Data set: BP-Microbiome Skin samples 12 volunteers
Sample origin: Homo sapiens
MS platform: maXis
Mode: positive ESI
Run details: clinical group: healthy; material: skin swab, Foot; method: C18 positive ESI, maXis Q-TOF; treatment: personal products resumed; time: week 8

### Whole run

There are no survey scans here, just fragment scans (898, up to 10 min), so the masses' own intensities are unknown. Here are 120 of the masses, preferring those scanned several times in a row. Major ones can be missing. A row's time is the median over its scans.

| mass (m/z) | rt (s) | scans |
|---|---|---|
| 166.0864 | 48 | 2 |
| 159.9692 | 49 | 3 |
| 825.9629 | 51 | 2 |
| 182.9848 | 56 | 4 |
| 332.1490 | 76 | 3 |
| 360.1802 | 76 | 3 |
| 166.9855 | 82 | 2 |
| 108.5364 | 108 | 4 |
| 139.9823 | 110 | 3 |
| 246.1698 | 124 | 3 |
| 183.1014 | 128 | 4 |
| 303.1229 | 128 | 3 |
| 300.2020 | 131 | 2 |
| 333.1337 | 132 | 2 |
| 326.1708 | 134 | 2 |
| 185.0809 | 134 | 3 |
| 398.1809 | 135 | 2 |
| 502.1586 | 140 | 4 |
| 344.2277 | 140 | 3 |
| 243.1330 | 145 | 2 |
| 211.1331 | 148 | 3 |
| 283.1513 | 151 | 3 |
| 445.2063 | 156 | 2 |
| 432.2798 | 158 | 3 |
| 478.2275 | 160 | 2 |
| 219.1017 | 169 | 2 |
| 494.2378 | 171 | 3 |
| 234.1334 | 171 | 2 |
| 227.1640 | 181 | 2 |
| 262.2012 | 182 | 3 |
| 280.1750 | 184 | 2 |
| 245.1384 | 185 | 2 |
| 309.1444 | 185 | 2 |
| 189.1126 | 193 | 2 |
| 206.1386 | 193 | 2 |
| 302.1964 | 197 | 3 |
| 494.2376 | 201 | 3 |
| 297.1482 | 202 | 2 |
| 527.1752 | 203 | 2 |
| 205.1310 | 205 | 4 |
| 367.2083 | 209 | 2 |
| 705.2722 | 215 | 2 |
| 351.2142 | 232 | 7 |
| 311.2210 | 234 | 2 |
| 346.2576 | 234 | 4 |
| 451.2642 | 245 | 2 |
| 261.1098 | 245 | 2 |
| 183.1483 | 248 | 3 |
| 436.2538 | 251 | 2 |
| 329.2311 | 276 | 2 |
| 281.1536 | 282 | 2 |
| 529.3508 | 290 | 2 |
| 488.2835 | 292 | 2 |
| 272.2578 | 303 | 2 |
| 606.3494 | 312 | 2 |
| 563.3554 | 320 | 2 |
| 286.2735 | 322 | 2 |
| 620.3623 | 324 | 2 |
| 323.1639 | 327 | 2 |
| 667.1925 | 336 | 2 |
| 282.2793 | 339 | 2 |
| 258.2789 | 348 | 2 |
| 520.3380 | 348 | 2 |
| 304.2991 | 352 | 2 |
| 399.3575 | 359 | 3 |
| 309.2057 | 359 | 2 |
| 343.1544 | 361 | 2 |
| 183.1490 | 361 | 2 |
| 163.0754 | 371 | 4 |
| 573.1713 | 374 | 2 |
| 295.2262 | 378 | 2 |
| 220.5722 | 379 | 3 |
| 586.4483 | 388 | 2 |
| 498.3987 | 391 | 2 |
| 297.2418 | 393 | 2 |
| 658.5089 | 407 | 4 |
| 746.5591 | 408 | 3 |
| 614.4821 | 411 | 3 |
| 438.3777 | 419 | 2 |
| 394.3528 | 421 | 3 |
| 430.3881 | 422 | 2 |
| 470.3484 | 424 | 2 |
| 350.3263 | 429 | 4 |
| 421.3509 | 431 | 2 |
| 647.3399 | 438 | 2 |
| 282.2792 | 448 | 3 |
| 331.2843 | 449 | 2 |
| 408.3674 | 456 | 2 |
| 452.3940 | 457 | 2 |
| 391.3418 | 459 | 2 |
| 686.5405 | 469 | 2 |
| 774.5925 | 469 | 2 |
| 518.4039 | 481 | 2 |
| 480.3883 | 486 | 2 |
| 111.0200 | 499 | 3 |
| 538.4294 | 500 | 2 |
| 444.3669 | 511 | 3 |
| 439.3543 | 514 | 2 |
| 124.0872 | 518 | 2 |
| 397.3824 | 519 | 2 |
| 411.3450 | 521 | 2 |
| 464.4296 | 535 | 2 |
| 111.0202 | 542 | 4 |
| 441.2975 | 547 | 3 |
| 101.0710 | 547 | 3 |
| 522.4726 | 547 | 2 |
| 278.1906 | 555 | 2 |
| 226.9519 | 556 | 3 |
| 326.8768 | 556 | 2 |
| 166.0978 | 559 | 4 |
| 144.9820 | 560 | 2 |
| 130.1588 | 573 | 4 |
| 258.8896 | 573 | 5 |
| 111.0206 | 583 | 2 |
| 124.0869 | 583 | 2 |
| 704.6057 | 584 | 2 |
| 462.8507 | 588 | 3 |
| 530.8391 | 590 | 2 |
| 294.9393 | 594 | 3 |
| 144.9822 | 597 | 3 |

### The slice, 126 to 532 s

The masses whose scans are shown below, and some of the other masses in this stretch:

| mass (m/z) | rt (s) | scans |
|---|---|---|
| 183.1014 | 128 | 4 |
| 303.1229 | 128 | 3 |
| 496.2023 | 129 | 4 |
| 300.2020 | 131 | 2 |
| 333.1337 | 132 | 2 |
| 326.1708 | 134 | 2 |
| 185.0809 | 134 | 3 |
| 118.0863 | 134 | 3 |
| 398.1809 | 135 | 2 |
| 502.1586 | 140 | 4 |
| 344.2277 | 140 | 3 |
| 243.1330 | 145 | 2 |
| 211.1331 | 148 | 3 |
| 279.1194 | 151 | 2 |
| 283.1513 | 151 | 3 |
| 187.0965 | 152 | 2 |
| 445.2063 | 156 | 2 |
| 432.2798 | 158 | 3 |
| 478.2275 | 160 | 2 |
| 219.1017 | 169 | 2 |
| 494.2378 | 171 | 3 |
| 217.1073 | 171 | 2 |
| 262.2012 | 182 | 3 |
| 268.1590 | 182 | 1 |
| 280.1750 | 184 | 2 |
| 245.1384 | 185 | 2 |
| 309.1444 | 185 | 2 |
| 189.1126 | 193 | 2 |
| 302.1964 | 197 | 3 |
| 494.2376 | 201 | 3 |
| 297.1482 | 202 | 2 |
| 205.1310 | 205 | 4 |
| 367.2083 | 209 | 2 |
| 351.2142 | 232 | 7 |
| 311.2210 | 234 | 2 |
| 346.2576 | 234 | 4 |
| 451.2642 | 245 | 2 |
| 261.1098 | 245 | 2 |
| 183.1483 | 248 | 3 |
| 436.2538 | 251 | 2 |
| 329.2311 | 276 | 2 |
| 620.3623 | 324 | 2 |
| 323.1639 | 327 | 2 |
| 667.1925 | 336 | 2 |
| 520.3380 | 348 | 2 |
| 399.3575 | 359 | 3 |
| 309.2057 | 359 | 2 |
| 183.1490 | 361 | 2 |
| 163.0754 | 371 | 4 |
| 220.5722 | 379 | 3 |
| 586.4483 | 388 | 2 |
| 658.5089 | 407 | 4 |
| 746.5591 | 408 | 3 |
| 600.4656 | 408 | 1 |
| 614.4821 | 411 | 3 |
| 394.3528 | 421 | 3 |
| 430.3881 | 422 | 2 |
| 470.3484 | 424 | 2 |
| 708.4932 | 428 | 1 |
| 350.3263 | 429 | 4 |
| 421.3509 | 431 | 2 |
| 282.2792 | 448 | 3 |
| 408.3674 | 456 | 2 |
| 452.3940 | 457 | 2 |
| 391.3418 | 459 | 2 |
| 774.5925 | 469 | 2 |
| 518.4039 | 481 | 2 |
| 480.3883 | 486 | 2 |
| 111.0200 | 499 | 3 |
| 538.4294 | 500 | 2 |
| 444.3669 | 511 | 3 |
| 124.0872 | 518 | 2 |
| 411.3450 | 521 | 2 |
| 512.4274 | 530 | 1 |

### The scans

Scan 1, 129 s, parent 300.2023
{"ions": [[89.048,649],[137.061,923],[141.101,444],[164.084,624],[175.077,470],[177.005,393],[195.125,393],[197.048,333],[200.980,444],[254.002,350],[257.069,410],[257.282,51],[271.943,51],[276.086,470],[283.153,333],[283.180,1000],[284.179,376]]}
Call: Composition C12H30NO7+; not identified further. This scan alone may not settle the call.

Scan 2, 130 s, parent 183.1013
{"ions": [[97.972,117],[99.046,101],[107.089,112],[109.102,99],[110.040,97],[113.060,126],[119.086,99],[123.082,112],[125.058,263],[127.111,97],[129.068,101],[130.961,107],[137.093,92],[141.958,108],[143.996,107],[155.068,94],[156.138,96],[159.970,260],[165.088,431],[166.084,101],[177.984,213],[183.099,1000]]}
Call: Neutral losses: 3 H2O to 129.068, CH2O2 + H2O to 119.086, C2H2O3 to 109.102. Small ions: 119.086 C9H11+, 109.102 C8H13+. No confident formula. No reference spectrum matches.

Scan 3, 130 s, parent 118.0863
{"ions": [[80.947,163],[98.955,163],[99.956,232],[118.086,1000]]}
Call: Ion formula probably C5H12NO2+.

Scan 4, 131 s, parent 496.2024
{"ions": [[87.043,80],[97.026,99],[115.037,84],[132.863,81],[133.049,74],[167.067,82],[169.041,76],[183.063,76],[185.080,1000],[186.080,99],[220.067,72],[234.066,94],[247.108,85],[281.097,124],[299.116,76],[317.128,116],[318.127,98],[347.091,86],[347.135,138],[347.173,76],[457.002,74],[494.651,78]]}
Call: Ion C20H34NO13+, likely [M+NH4]+ of C20H30O13; structure open. (p = 0.91).
Ranked candidates for C20H30O13 [M+NH4]+: 0.13 COc1cc(OC2OC(COC3OCC(O)C(O)C3O)C(O)C(O)C2O)cc(OC)c1OC | 0.03 Kelampayoside A, COc1cc(OC2OC(COC3OCC(O)(CO)C3O)C(O)C(O)C2O)cc(OC)c1OC | 0.84 not listed
Peak assignments: 87.043 C4H7O2+ | 115.037 C5H7O3+ | 133.049 C5H9O4+ | 185.080 C9H13O4+ | 347.135 C15H23O9+ (C5H11NO4 lost)

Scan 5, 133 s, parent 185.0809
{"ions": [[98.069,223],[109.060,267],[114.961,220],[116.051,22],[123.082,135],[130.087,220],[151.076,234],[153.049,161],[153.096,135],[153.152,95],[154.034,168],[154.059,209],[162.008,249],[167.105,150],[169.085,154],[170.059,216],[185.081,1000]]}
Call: Composition C9H13O4+; not identified further. This scan alone may not settle the call. Much of the strong signal is not assigned to this ion.

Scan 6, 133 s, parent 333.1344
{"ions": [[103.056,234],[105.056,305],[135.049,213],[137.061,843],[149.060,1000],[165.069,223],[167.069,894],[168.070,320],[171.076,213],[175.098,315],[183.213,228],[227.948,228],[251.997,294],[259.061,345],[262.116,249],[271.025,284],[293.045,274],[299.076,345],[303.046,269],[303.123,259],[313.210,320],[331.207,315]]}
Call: Ion formula probably C18H21O6+.

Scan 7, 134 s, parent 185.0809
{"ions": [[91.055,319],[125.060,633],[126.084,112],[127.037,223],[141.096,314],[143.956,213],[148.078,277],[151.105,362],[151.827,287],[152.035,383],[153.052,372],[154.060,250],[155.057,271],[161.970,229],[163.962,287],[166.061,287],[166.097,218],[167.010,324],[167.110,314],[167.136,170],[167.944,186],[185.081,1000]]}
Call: Composition C9H13O4+; not identified further. Possibly formed in the source. Much of the strong signal is not assigned to this ion.

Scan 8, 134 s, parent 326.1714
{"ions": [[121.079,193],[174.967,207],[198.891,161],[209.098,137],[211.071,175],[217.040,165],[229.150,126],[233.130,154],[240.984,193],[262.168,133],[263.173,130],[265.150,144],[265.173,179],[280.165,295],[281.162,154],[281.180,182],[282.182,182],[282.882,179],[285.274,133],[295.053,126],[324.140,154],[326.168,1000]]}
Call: Ion formula probably C15H24N3O5+. This scan alone may not settle the call.

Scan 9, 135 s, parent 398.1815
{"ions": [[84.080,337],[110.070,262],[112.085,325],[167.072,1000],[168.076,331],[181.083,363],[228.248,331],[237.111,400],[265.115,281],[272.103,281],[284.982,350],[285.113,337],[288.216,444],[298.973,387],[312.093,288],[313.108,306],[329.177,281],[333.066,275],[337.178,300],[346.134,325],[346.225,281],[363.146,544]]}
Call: Neutral losses: H2O + NH3 to 363.146. Small ions: 84.080 C5H10N+. Often a marker: 84.080 (lysine or pipecolate immonium); isomers are possible. No confident formula. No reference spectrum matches.

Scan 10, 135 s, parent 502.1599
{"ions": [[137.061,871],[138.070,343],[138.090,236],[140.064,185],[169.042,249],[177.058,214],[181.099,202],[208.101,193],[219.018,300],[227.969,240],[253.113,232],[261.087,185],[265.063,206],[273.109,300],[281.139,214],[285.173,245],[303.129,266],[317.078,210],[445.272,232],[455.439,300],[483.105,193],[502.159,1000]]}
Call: No confident formula. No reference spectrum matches.

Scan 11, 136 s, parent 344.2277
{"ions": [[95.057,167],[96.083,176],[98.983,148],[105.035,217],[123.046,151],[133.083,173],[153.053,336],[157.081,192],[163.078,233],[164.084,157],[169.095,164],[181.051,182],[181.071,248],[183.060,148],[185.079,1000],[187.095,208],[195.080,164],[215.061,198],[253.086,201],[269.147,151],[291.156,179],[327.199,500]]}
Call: Composition C14H34NO8+; not identified further. This scan alone may not settle the call. Much of the strong signal is not assigned to this ion.

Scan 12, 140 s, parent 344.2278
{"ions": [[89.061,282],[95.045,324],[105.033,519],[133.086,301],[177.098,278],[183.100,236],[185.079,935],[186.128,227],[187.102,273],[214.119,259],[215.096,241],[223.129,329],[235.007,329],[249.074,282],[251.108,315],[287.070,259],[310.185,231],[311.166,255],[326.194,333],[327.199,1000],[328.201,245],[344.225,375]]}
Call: Composition C14H34NO8+; not identified further. This scan alone may not settle the call.

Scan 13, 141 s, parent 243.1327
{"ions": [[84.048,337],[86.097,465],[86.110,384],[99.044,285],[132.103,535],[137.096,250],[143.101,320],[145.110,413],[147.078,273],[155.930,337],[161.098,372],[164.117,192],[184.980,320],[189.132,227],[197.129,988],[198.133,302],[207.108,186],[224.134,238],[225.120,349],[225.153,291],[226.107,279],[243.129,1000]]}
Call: Neutral losses: NH3 to 226.107, H2O to 225.120. Tentative formulas, best first: C11H19N2O4+, score 0.85. The first would be C11H18N2O4 as [M+H]+. Assuming C11H19N2O4+: peaks explained: 226.107 C11H16NO4+, 197.129 C10H17N2O2+, 137.096 C9H13O+, 132.103 C6H14NO2+, 99.044 C5H7O2+, 86.097 C5H12N+. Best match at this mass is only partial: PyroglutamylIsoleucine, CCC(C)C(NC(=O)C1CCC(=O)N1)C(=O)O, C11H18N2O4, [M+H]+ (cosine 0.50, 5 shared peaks).

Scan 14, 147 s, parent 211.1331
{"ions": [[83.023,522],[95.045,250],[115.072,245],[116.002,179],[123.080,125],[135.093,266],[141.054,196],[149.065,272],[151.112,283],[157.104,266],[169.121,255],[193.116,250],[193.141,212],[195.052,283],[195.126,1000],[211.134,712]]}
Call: Ion formula probably C12H19O3+. Much of the strong signal is not assigned to this ion.

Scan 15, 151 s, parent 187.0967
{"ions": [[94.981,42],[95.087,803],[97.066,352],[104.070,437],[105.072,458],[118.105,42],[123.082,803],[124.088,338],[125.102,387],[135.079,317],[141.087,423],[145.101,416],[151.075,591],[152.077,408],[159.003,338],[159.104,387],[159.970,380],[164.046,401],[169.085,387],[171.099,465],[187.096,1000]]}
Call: Ion C9H15O4+, likely [M+H]+ of C9H14O4; structure open. Much of the strong signal is not assigned to this ion.

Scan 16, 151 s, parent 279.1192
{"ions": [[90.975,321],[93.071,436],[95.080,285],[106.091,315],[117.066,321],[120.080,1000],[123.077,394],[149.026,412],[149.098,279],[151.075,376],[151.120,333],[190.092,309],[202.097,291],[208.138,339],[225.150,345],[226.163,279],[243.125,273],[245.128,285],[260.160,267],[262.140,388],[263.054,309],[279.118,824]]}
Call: Neutral losses: C6H10O5 to 117.066. No confident formula. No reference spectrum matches.

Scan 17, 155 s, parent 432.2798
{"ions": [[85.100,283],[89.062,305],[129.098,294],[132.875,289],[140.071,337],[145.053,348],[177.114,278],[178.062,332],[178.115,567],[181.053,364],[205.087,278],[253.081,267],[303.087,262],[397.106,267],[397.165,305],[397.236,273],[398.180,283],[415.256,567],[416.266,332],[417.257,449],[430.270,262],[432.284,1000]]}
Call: Ion formula probably C18H42NO10+. This scan alone may not settle the call.

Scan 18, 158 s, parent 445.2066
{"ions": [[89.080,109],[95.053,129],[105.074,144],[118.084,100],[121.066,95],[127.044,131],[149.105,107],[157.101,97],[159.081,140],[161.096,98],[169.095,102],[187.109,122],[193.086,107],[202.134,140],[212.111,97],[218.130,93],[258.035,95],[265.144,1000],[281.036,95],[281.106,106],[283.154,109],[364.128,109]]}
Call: Tentatively dihydrophaseic acid 4-O-glucoside, CC(C=CC1(O)C2(C)COC1(C)CC(OC1OC(CO)C(O)C(O)C1O)C2)=CC(=O)O or a related isomer (C21H32O10, [M+H]+). (p = 0.63).
Peak assignments: 121.066 C8H9O+ | 157.101 C12H13+ | 159.081 C11H11O+ | 161.096 C11H13O+ | 193.086 C11H13O3+ | 265.144 C15H21O4+ (C6H12O6 lost) | 283.154 C15H23O5+ (C6H10O5 lost)

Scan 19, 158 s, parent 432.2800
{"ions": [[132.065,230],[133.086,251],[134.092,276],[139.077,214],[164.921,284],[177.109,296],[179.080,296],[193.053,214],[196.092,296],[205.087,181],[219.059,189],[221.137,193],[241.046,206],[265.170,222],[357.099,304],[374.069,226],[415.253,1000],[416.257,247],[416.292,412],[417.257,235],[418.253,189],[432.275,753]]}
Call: Neutral losses: NH3 to 415.253. Small ions: 132.065 C5H10NO3+. No confident formula. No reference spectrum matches.

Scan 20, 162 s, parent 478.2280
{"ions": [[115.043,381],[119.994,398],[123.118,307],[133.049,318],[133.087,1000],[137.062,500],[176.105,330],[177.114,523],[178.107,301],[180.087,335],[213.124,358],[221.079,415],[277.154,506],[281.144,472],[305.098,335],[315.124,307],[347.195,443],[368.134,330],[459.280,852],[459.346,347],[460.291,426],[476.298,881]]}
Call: Ion formula probably C21H36NO11+. This scan alone may not settle the call.

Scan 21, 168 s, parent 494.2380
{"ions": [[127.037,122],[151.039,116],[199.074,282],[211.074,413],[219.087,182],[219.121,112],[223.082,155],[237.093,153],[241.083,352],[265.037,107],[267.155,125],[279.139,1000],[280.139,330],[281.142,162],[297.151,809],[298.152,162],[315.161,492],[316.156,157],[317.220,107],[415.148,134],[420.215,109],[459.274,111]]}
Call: Ion formula probably C25H36NO9+. (p = 0.57).
Peak assignments: 151.039 C8H7O3+ | 199.074 C13H11O2+ | 211.074 C14H11O2+ | 219.087 C9H15O6+ | 219.121 C10H19O5+ | 223.082 C8H15O7+ | 237.093 C16H13O2+ | 280.139 C11H22NO7+ | 316.156 C18H22NO4+ (C7H14O5 lost)

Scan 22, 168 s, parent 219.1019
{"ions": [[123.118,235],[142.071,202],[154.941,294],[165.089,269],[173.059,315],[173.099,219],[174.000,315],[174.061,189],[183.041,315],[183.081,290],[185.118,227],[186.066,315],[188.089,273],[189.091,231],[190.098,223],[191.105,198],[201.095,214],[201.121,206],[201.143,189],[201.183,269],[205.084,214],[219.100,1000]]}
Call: Ion formula probably C13H15O3+.

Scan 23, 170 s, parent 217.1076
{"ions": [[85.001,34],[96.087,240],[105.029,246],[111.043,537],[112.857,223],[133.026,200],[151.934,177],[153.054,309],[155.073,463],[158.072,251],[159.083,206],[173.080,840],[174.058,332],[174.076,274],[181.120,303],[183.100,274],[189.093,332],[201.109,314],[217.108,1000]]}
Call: Composition C10H17O5+; not identified further. This scan alone may not settle the call. Much of the strong signal is not assigned to this ion.

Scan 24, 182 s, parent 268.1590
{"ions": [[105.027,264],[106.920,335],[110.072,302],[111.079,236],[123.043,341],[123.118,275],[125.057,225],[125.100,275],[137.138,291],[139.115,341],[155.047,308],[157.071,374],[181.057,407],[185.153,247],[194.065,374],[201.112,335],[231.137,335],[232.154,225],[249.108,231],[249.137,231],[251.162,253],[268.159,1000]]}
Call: Neutral losses: C5H7NO3 to 139.115. Small ions: 123.118 C9H15+. No confident formula. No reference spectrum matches.

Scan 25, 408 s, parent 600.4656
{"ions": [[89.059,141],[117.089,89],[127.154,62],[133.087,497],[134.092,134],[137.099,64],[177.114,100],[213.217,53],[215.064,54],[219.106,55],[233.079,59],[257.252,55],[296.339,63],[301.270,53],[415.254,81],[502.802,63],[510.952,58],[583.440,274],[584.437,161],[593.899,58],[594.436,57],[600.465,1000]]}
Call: Composition C30H66NO10+; not identified further. (p = 1.00). Likely class: Organooxygen compounds.
Peak assignments: 89.059 C4H9O2+ | 133.087 C6H13O3+ | 415.254 C18H39O10+ (C12H27N lost) | 583.440 C30H63O10+ (NH3 lost) | 584.437 C29H62NO10+ (CH4 lost) | 600.465 C30H66NO10+ (precursor)

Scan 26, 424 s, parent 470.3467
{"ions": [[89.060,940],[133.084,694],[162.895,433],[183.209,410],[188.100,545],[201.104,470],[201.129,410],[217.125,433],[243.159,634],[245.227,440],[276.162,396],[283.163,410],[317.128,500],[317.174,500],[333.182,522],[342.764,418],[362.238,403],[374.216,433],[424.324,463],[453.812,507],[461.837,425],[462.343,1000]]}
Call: Ion formula probably C26H48NO6+. Much of the strong signal is not assigned to this ion.

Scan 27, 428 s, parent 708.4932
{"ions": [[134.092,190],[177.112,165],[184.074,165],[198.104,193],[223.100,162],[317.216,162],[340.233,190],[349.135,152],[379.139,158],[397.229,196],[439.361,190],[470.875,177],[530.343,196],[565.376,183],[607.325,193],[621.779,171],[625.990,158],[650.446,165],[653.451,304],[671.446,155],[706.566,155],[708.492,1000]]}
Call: [M+H]+ of PC O-32:6, C40H70NO7P (rule-based lipid annotation).
Peak assignments: 653.451 C37H66O7P+ (C3H5N lost) | 708.492 C40H71NO7P+ (precursor)

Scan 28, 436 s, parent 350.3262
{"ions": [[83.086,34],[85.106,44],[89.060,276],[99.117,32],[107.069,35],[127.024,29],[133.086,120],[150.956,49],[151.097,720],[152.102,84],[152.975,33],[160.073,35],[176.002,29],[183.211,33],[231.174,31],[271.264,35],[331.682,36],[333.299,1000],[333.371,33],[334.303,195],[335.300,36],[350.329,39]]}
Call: Ion C19H44NO4+, likely [M+NH4]+ of C19H40O4; structure open. (p = 0.93). Likely class: Organooxygen compounds.
Ranked candidates for C19H40O4 [M+NH4]+: 0.50 2-[2-(2-tridecoxyethoxy)ethoxy]ethanol, CCCCCCCCCCCCCOCCOCCOCCO | 0.50 not listed
Peak assignments: 151.097 C6H15O4+ (C13H29N lost) | 333.299 C19H41O4+ (NH3 lost) | 350.329 C19H44NO4+ (precursor)

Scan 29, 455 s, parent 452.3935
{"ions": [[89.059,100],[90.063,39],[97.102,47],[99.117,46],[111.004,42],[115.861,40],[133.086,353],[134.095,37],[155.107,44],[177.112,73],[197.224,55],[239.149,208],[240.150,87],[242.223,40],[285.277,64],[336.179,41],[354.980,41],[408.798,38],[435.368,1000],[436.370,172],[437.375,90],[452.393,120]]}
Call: Ion C24H54NO6+, likely [M+NH4]+ of C24H50O6; structure open. (p = 0.95). Likely class: Organooxygen compounds.
Ranked candidates for C24H50O6 [M+NH4]+: 0.52 CCCCCCCCCCCCCCOCCOCCOCCOCCOCCO | 0.48 not listed
Peak assignments: 97.102 C7H13+ | 99.117 C7H15+ | 155.107 C9H15O2+ | 239.149 C10H23O6+ | 435.368 C24H51O6+ (NH3 lost) | 452.393 C24H54NO6+ (precursor)

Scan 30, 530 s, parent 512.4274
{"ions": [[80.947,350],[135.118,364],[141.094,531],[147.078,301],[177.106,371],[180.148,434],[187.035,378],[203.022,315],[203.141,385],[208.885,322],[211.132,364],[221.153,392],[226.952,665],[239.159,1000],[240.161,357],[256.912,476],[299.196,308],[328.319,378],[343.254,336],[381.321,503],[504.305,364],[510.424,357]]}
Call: Small ions: 135.118 C10H15+. No confident formula. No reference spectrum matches.

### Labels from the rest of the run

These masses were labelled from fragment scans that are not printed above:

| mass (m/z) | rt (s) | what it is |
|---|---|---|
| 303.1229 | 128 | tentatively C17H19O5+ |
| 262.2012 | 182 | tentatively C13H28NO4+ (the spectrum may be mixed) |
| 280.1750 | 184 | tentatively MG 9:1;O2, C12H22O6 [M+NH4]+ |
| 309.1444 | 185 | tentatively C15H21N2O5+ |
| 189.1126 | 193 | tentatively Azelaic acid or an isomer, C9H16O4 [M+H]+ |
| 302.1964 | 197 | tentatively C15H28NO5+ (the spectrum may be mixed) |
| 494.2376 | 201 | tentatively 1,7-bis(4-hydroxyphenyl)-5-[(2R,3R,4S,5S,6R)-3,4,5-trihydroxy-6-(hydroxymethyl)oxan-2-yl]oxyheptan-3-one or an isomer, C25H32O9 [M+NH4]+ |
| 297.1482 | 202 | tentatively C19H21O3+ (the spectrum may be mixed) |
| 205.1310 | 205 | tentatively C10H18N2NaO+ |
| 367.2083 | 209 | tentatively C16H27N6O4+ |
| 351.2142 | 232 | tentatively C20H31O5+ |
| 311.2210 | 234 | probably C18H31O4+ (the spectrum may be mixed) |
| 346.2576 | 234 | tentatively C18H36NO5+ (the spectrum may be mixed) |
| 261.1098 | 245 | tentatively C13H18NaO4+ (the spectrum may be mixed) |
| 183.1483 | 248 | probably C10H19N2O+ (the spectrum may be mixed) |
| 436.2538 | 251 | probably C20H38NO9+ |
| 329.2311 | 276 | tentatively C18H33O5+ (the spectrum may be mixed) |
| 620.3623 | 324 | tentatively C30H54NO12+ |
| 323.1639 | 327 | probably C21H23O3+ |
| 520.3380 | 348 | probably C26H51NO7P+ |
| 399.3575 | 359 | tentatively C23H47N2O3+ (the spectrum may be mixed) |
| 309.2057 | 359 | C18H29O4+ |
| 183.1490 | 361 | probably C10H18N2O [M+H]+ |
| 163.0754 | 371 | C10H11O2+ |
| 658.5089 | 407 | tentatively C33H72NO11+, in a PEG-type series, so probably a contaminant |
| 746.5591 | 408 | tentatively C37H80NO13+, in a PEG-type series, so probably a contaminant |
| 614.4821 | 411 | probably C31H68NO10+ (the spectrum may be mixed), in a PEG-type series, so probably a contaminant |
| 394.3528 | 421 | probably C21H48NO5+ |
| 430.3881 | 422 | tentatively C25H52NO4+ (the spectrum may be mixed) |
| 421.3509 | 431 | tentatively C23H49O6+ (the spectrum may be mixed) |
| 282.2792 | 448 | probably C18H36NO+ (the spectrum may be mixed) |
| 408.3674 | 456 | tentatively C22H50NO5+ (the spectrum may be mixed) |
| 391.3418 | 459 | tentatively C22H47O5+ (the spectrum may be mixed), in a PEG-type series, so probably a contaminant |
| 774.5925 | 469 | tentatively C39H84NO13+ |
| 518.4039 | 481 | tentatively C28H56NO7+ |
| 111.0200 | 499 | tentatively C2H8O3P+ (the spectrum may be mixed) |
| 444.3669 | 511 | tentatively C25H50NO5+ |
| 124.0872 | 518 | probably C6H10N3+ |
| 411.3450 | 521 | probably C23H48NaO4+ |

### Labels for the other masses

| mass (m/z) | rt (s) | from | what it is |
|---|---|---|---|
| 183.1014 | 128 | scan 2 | no label |
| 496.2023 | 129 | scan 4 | probably C20H30O13 [M+NH4]+ |
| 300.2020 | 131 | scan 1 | probably C12H30NO7+ |
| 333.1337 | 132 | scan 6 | tentatively C18H21O6+ |
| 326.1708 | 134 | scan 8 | tentatively C15H24N3O5+ |
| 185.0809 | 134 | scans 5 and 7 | probably C9H13O4+ (the spectrum may be mixed) |
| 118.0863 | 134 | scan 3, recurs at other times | tentatively C5H12NO2+ (perhaps background, or a peak's tail) |
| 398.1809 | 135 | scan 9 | no label |
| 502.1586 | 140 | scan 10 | no label |
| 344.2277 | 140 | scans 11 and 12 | probably C14H34NO8+ (the spectrum may be mixed) |
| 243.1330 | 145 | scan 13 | no label |
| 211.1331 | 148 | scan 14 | tentatively C12H19O3+ (the spectrum may be mixed) |
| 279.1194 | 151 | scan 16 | no label |
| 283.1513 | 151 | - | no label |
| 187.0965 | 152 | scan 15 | probably C9H14O4 [M+H]+ (the spectrum may be mixed) |
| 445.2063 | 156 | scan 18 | tentatively dihydrophaseic acid 4-O-glucoside or an isomer, C21H32O10 [M+H]+ |
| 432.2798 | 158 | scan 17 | tentatively C18H42NO10+ |
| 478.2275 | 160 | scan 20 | tentatively C21H36NO11+ |
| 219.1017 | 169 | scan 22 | tentatively C13H15O3+ |
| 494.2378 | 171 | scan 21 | tentatively C25H36NO9+ |
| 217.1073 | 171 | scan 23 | probably C10H17O5+ (the spectrum may be mixed) |
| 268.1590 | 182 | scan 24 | no label |
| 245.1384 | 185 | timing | probably [M+H-H2O]+ of the molecule that gives 280.1750 (tentatively MG 9:1;O2) |
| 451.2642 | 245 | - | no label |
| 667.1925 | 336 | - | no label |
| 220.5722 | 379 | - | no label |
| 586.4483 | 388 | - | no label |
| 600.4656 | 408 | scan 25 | C30H66NO10+ |
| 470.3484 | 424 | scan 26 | tentatively C26H48NO6+ (the spectrum may be mixed) |
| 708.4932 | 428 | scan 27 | PC O-32:6, C40H70NO7P [M+H]+ |
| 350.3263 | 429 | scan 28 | probably C19H40O4 [M+NH4]+ |
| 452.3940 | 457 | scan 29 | probably C24H50O6 [M+NH4]+ |
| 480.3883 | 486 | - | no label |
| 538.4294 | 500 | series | likely a PEG-type polymer or detergent, one of a series 44.026 Da apart in neutral mass |
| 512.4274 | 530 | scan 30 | no label |

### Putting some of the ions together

- At 184 s, 2 masses probably come from one molecule, tentatively MG 9:1;O2 (C12H22O6): 280.1750 [M+NH4]+ and 245.1384 [M+H-H2O]+.